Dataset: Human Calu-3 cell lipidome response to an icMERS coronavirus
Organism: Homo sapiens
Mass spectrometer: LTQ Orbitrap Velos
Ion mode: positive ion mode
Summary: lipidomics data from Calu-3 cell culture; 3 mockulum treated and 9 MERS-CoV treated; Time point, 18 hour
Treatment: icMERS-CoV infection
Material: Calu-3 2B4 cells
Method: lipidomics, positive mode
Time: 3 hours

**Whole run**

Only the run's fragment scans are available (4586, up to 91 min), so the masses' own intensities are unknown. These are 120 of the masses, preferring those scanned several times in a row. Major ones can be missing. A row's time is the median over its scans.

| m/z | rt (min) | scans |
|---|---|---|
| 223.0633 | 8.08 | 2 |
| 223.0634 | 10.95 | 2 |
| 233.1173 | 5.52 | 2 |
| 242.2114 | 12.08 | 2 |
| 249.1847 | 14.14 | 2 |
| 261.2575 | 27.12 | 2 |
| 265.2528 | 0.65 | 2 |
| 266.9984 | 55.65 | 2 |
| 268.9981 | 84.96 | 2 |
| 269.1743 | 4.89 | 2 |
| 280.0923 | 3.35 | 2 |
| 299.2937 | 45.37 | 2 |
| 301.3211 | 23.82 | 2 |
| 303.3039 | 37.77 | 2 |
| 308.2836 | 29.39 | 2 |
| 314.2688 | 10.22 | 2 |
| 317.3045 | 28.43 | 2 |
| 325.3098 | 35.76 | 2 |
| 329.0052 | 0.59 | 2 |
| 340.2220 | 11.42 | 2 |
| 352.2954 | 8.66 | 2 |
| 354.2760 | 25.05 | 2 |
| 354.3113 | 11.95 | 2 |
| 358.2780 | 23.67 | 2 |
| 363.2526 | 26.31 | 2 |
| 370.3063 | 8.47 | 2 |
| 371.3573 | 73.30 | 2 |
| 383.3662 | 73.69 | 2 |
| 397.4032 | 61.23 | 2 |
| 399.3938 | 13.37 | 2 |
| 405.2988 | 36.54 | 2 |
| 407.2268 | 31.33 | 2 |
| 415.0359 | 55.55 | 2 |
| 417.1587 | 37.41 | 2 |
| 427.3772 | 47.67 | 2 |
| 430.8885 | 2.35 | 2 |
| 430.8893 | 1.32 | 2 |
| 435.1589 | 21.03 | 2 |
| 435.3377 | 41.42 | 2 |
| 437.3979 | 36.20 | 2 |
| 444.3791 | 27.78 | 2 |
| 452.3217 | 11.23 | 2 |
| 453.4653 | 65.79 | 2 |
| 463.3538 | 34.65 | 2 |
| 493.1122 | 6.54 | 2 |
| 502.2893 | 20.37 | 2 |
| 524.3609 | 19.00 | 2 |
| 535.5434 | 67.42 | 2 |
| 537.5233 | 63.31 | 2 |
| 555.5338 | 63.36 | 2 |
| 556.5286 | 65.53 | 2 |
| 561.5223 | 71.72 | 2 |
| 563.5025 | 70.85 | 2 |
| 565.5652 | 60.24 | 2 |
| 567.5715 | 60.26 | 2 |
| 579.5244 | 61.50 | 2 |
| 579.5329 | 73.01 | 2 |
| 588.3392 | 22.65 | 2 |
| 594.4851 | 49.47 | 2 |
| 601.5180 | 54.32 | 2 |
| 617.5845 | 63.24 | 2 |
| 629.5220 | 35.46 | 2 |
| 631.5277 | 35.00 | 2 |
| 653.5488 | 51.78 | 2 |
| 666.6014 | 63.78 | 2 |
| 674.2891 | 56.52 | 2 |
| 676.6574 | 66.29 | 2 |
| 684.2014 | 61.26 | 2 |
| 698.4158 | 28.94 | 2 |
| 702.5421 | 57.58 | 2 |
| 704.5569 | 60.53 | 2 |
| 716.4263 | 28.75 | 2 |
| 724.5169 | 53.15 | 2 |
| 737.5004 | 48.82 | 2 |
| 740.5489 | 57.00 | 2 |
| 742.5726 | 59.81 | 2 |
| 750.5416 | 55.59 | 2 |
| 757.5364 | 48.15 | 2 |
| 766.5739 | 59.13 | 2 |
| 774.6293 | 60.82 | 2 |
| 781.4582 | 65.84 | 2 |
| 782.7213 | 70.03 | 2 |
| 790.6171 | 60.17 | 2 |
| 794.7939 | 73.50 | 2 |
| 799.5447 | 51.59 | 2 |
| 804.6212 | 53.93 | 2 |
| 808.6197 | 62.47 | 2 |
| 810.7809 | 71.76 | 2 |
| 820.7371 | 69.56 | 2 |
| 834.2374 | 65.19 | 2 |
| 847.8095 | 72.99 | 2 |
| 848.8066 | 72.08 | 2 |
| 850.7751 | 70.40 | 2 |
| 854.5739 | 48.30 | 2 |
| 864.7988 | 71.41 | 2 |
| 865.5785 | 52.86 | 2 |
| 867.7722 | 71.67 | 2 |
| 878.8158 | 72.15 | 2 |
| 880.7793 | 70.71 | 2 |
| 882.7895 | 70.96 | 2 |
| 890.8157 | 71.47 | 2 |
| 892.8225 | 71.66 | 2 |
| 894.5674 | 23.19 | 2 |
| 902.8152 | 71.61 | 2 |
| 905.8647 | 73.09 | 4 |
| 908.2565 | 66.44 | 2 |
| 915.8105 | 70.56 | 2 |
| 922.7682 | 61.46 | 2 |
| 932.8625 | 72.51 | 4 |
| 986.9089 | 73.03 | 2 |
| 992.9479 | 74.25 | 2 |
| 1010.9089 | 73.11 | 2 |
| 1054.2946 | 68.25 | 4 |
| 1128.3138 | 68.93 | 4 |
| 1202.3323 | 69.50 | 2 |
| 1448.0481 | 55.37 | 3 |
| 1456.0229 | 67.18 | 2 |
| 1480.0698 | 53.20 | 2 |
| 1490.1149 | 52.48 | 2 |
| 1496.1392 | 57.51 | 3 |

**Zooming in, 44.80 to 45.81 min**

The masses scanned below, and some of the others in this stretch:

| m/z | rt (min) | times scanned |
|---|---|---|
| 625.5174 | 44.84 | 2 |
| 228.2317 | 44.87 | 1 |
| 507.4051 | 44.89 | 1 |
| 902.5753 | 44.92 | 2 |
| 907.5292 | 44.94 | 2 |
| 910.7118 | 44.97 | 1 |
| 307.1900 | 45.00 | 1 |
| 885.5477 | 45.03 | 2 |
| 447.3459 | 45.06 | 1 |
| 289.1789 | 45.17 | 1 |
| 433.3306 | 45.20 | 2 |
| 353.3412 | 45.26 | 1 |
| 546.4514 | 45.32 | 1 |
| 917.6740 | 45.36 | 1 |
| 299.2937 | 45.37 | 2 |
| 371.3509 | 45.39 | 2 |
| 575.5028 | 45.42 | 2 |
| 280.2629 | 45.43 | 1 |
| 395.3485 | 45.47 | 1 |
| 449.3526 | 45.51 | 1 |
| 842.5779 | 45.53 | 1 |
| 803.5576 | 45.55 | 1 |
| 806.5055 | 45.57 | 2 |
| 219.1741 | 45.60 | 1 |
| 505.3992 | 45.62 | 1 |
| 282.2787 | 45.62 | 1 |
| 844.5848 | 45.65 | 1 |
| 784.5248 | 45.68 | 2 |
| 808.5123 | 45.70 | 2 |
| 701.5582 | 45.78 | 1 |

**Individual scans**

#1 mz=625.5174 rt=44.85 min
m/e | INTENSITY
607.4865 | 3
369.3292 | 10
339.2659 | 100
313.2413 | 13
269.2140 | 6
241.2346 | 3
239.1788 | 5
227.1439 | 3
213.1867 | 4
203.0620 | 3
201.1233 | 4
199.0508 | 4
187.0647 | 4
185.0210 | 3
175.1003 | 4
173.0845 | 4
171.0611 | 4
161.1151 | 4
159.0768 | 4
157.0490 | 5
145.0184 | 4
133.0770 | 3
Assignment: Composition C41H69O4+; not identified further. This scan alone may not settle the call.

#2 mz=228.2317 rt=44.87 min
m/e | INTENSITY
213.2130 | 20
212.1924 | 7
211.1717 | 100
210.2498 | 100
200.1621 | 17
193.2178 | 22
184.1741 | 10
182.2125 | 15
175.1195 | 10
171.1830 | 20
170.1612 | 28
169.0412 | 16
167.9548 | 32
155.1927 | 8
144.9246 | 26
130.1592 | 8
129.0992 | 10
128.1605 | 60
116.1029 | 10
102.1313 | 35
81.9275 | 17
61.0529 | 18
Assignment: Ion formula probably C14H30NO+. This scan alone may not settle the call. Much of the strong signal is not assigned to this ion.

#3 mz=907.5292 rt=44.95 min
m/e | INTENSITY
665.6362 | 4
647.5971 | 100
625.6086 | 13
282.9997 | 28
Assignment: Tentatively the lipid PI 38:5 (C47H81O13P, [M+Na]+). This ion alone may not settle the call.
Fragment ions: 647.5971 C42H79O4+

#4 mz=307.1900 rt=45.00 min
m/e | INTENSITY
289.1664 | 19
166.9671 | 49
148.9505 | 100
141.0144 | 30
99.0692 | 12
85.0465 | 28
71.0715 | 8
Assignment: Composition C18H27O4+; not identified further. This scan alone may not settle the call. Much of the strong signal is not assigned to this ion.

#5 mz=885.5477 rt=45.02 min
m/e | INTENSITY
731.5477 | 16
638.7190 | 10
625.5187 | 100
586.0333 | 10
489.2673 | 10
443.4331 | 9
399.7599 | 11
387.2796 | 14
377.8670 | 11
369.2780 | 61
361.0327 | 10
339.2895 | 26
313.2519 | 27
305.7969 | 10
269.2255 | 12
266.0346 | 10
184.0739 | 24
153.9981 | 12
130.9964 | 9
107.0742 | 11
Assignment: Ion C47H82O13P+, likely [M+H]+ of C47H81O13P; structure open. Likely class: Glycerophospholipids.
Fragment ions: 266.0346 C12H11O5P+•; 269.2255 C20H29+; 313.2519 C22H33O+; 339.2895 C21H39O3+; 369.2780 C25H37O2+; 489.2673 C24H41O10+; 731.5477 C44H75O8+ (loss of C3H7O5P)

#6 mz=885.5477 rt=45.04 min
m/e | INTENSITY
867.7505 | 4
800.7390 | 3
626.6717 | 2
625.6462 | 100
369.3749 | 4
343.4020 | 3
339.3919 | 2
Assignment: Ion formula probably C47H82O13P+. This scan alone may not settle the call. Much of the strong signal is not assigned to this ion.

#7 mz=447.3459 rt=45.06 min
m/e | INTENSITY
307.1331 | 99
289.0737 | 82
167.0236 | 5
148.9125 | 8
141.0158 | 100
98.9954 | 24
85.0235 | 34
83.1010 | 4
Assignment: Ion formula probably C28H47O4+. This scan alone may not settle the call. Much of the strong signal is not assigned to this ion.

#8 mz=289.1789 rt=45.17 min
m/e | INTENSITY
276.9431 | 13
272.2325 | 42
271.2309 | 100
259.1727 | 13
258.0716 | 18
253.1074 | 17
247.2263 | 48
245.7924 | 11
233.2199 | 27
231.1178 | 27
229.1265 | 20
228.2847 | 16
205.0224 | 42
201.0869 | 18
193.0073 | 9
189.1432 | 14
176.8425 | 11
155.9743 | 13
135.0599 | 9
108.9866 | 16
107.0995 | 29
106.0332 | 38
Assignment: Composition C18H25O3+; not identified further. This scan alone may not settle the call. Much of the strong signal is not assigned to this ion.

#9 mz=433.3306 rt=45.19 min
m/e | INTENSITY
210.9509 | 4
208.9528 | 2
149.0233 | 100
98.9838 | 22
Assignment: Ion formula probably C27H45O4+.
Fragment ions: 149.0233 C8H5O3+
Possible structures for C27H44O4 [M+H]+ (probability): 2-O-decyl 1-O-nonyl benzene-1,2-dicarboxylate, CCCCCCCCCCOC(=O)c1ccccc1C(=O)OCCCCCCCCC (16%); something else (84%)

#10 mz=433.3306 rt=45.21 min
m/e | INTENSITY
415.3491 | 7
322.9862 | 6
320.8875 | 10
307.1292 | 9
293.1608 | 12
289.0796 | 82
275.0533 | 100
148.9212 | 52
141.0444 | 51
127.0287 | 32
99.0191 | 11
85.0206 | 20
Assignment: Ion formula probably C27H45O4+. This scan alone may not settle the call. Much of the strong signal is not assigned to this ion.

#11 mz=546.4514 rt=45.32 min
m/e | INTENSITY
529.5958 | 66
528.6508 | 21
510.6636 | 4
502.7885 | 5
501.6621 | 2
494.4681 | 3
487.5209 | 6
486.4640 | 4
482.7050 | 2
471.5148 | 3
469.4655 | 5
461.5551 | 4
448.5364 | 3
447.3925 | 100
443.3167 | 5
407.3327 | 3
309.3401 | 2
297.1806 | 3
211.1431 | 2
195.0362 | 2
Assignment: Ion formula probably C34H60NO4+. This scan alone may not settle the call. Much of the strong signal is not assigned to this ion.

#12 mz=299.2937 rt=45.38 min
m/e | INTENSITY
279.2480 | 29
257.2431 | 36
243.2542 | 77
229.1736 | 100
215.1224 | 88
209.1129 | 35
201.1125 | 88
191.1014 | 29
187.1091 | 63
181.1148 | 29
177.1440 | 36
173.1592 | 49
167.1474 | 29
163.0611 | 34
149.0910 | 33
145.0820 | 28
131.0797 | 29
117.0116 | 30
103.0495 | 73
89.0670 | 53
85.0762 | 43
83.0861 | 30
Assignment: Composition C19H39O2+; not identified further. This scan alone may not settle the call. Much of the strong signal is not assigned to this ion.

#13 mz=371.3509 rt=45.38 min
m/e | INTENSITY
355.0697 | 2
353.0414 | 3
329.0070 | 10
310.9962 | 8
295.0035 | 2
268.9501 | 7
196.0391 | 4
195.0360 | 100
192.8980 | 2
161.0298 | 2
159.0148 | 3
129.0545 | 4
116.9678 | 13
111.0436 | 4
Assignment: Ion formula probably C23H47O3+. This ion alone may not settle the call. Much of the strong signal is not assigned to this ion.

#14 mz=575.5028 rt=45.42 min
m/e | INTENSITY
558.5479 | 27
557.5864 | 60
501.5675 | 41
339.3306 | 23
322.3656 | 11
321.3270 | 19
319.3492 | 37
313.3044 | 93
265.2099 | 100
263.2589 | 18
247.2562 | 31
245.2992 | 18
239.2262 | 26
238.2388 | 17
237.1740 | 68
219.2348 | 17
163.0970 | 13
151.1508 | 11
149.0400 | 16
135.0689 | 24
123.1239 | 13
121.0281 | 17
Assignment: Composition C37H67O4+; not identified further. This scan alone may not settle the call. Much of the strong signal is not assigned to this ion.

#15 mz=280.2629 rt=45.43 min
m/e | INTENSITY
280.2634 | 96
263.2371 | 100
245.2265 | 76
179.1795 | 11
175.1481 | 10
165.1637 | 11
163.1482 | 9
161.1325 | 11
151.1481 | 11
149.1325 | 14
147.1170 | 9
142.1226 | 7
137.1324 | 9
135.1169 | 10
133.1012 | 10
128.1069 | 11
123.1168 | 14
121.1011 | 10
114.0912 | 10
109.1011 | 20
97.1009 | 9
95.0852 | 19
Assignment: Probably FA 18:2 amide, C18H33NO, as [M+H]+.
Fragment ions: 95.0852 C7H11+ (loss of C11H23NO); 97.1009 C7H13+ (loss of C11H21NO); 109.1011 C8H13+ (loss of C10H21NO); 114.0912 C6H12NO+ (loss of C12H22); 121.1011 C9H13+ (loss of C9H21NO); 123.1168 C9H15+ (loss of C9H19NO); 128.1069 C7H14NO+ (loss of C11H20); 133.1012 C10H13+; 135.1169 C10H15+ (loss of C8H19NO); 137.1324 C10H17+ (loss of C8H17NO); 142.1226 C8H16NO+ (loss of C10H18); 147.1170 C11H15+; 149.1325 C11H17+ (loss of C7H17NO); 151.1481 C11H19+ (loss of C7H15NO); 163.1482 C12H19+ (loss of C6H15NO); 165.1637 C12H21+ (loss of C6H13NO); 179.1795 C13H23+ (loss of C5H11NO); 245.2265 C18H29+ (loss of H2O + NH3); 263.2371 C18H31O+ (loss of NH3); 280.2634 C18H34NO+ precursor

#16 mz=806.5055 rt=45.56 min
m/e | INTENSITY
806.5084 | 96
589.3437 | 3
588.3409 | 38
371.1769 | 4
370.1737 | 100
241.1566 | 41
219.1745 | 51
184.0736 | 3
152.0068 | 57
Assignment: Tentatively CC(C)Cc1cc(Cn2c(=O)n(Cc3cc(CC(C)C)c(O)c(C(C)(C)C)c3)c(=O)n(Cc3cc(CC(C)C)c(O)c(C(C)(C)C)c3)c2=O)cc(C(C)(C)C)c1O or a related isomer (C48H69N3O6, [M+Na]+). Likely class: Benzene and substituted derivatives.
Fragment ions: 152.0068 C3H3N3NaO3+; 219.1745 C15H23O+; 241.1566 C15H22NaO+; 370.1737 C18H25N3NaO4+; 806.5084 C48H69N3NaO6+ precursor

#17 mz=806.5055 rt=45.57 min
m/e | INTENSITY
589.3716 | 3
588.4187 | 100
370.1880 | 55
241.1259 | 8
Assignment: Ion C48H69N3NaO6+, likely [M+Na]+ of C48H69N3O6; structure open. Likely class: Benzene and substituted derivatives. This scan alone may not settle the call.
Fragment ions: 370.1880 C22H25N3NaO+

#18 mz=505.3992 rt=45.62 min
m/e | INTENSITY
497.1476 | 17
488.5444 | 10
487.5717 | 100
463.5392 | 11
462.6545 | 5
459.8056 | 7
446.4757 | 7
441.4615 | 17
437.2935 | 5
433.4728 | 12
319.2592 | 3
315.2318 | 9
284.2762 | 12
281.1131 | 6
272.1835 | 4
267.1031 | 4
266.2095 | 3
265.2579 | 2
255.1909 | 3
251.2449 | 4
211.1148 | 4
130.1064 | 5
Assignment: Ion formula probably C30H53N2O4+. This scan alone may not settle the call. Much of the strong signal is not assigned to this ion.

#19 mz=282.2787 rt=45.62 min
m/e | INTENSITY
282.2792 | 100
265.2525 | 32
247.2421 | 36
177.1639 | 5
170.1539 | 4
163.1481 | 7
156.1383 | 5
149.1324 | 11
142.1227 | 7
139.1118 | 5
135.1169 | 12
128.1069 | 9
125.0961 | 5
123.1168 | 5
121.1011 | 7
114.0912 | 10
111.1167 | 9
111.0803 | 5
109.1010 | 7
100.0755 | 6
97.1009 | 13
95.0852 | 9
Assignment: Tentatively the lipid FA 18:1 amide (C18H35NO, [M+H]+).
Fragment ions: 95.0852 C7H11+ (loss of C11H25NO); 97.1009 C7H13+ (loss of C11H23NO); 100.0755 C5H10NO+ (loss of C13H26); 109.1010 C8H13+ (loss of C10H23NO); 111.0803 C7H11O+ (loss of C11H25N); 111.1167 C8H15+ (loss of C10H21NO); 114.0912 C6H12NO+ (loss of C12H24); 121.1011 C9H13+; 123.1168 C9H15+ (loss of C9H21NO); 125.0961 C8H13O+ (loss of C10H23N); 128.1069 C7H14NO+ (loss of C11H22); 135.1169 C10H15+; 139.1118 C9H15O+ (loss of C9H21N); 142.1227 C8H16NO+ (loss of C10H20); 149.1324 C11H17+; 156.1383 C9H18NO+ (loss of C9H18); 170.1539 C10H20NO+ (loss of C8H16); 247.2421 C18H31+ (loss of H2O + NH3); 265.2525 C18H33O+ (loss of NH3); 282.2792 C18H36NO+ precursor

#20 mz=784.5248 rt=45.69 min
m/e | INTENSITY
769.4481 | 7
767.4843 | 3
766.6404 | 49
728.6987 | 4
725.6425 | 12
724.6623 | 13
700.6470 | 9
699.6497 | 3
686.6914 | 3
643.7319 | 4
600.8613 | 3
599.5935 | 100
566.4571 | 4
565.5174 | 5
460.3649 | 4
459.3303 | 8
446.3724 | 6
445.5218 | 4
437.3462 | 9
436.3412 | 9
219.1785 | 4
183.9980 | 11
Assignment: Ion formula probably C48H70N3O6+. This ion alone may not settle the call. Much of the strong signal is not assigned to this ion.

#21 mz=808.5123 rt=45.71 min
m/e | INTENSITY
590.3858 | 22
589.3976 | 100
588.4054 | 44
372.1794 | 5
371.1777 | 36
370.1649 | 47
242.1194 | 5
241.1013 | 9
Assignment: Ion formula probably C48H69N3NaO6+. What was isolated is the M+2 isotope of that ion.

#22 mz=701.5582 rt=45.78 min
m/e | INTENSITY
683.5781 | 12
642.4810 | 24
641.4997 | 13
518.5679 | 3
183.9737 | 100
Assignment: Ion formula probably C39H78N2O6P+. This scan alone may not settle the call.

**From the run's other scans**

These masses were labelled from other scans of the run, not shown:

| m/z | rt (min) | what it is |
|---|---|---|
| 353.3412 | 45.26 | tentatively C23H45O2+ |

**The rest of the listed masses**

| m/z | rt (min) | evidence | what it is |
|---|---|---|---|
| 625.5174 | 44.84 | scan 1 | probably C41H69O4+ |
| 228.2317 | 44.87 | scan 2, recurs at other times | tentatively C14H30NO+ (the spectrum may be mixed) (perhaps background, or a peak's tail) |
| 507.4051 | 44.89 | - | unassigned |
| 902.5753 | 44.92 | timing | probably [M+NH4]+ of the molecule that gives 907.5292 (tentatively PI 38:5) |
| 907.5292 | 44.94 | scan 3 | tentatively PI 38:5, C47H81O13P [M+Na]+ |
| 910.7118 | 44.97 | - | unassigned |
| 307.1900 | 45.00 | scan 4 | probably C18H27O4+ (the spectrum may be mixed) |
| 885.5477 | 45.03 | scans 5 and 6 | probably C47H81O13P [M+H]+ |
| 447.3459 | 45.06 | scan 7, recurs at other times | tentatively C28H47O4+ (the spectrum may be mixed) (perhaps background, or a peak's tail) |
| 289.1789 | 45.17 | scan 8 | probably C18H25O3+ (the spectrum may be mixed) |
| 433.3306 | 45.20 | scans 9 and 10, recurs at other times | tentatively C27H45O4+ (perhaps background, or a peak's tail) |
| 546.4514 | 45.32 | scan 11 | tentatively C34H60NO4+ (the spectrum may be mixed) |
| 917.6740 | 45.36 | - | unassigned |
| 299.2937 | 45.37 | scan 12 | probably C19H39O2+ (the spectrum may be mixed) |
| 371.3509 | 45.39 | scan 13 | tentatively C23H47O3+ (the spectrum may be mixed) |
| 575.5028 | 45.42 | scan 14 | probably C37H67O4+ (the spectrum may be mixed) |
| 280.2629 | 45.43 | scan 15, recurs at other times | likely FA 18:2 amide, C18H33NO [M+H]+ (perhaps background, or a peak's tail) |
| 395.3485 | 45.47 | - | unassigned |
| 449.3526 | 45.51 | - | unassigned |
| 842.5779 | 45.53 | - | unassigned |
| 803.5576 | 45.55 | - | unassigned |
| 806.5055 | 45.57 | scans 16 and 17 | tentatively CC(C)Cc1cc(Cn2c(=O)n(Cc3cc(CC(C)C)c(O)c(C(C)(C)C)c3)c(=O)n(Cc3cc(CC(C)C)c(O)c(C(C)(C)C)c3)c2=O)cc(C(C)(C)C)c1O or an isomer, C48H69N3O6 [M+Na]+, usually a lab contaminant |
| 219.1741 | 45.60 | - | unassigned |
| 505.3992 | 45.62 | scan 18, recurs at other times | tentatively C30H53N2O4+ (the spectrum may be mixed) (perhaps background, or a peak's tail) |
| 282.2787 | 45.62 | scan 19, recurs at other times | tentatively FA 18:1 amide, C18H35NO [M+H]+, usually a lab contaminant (perhaps background, or a peak's tail) |
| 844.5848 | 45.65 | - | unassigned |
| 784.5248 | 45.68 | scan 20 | tentatively C48H70N3O6+ (the spectrum may be mixed) |
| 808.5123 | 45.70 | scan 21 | perhaps an isotope peak of C48H69N3NaO6+ |
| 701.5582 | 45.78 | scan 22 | tentatively C39H78N2O6P+ |

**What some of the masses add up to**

- At 44.94 min, 2 masses probably come from one molecule, tentatively PI 38:5 (C47H81O13P): 907.5292 [M+Na]+ and 902.5753 [M+NH4]+.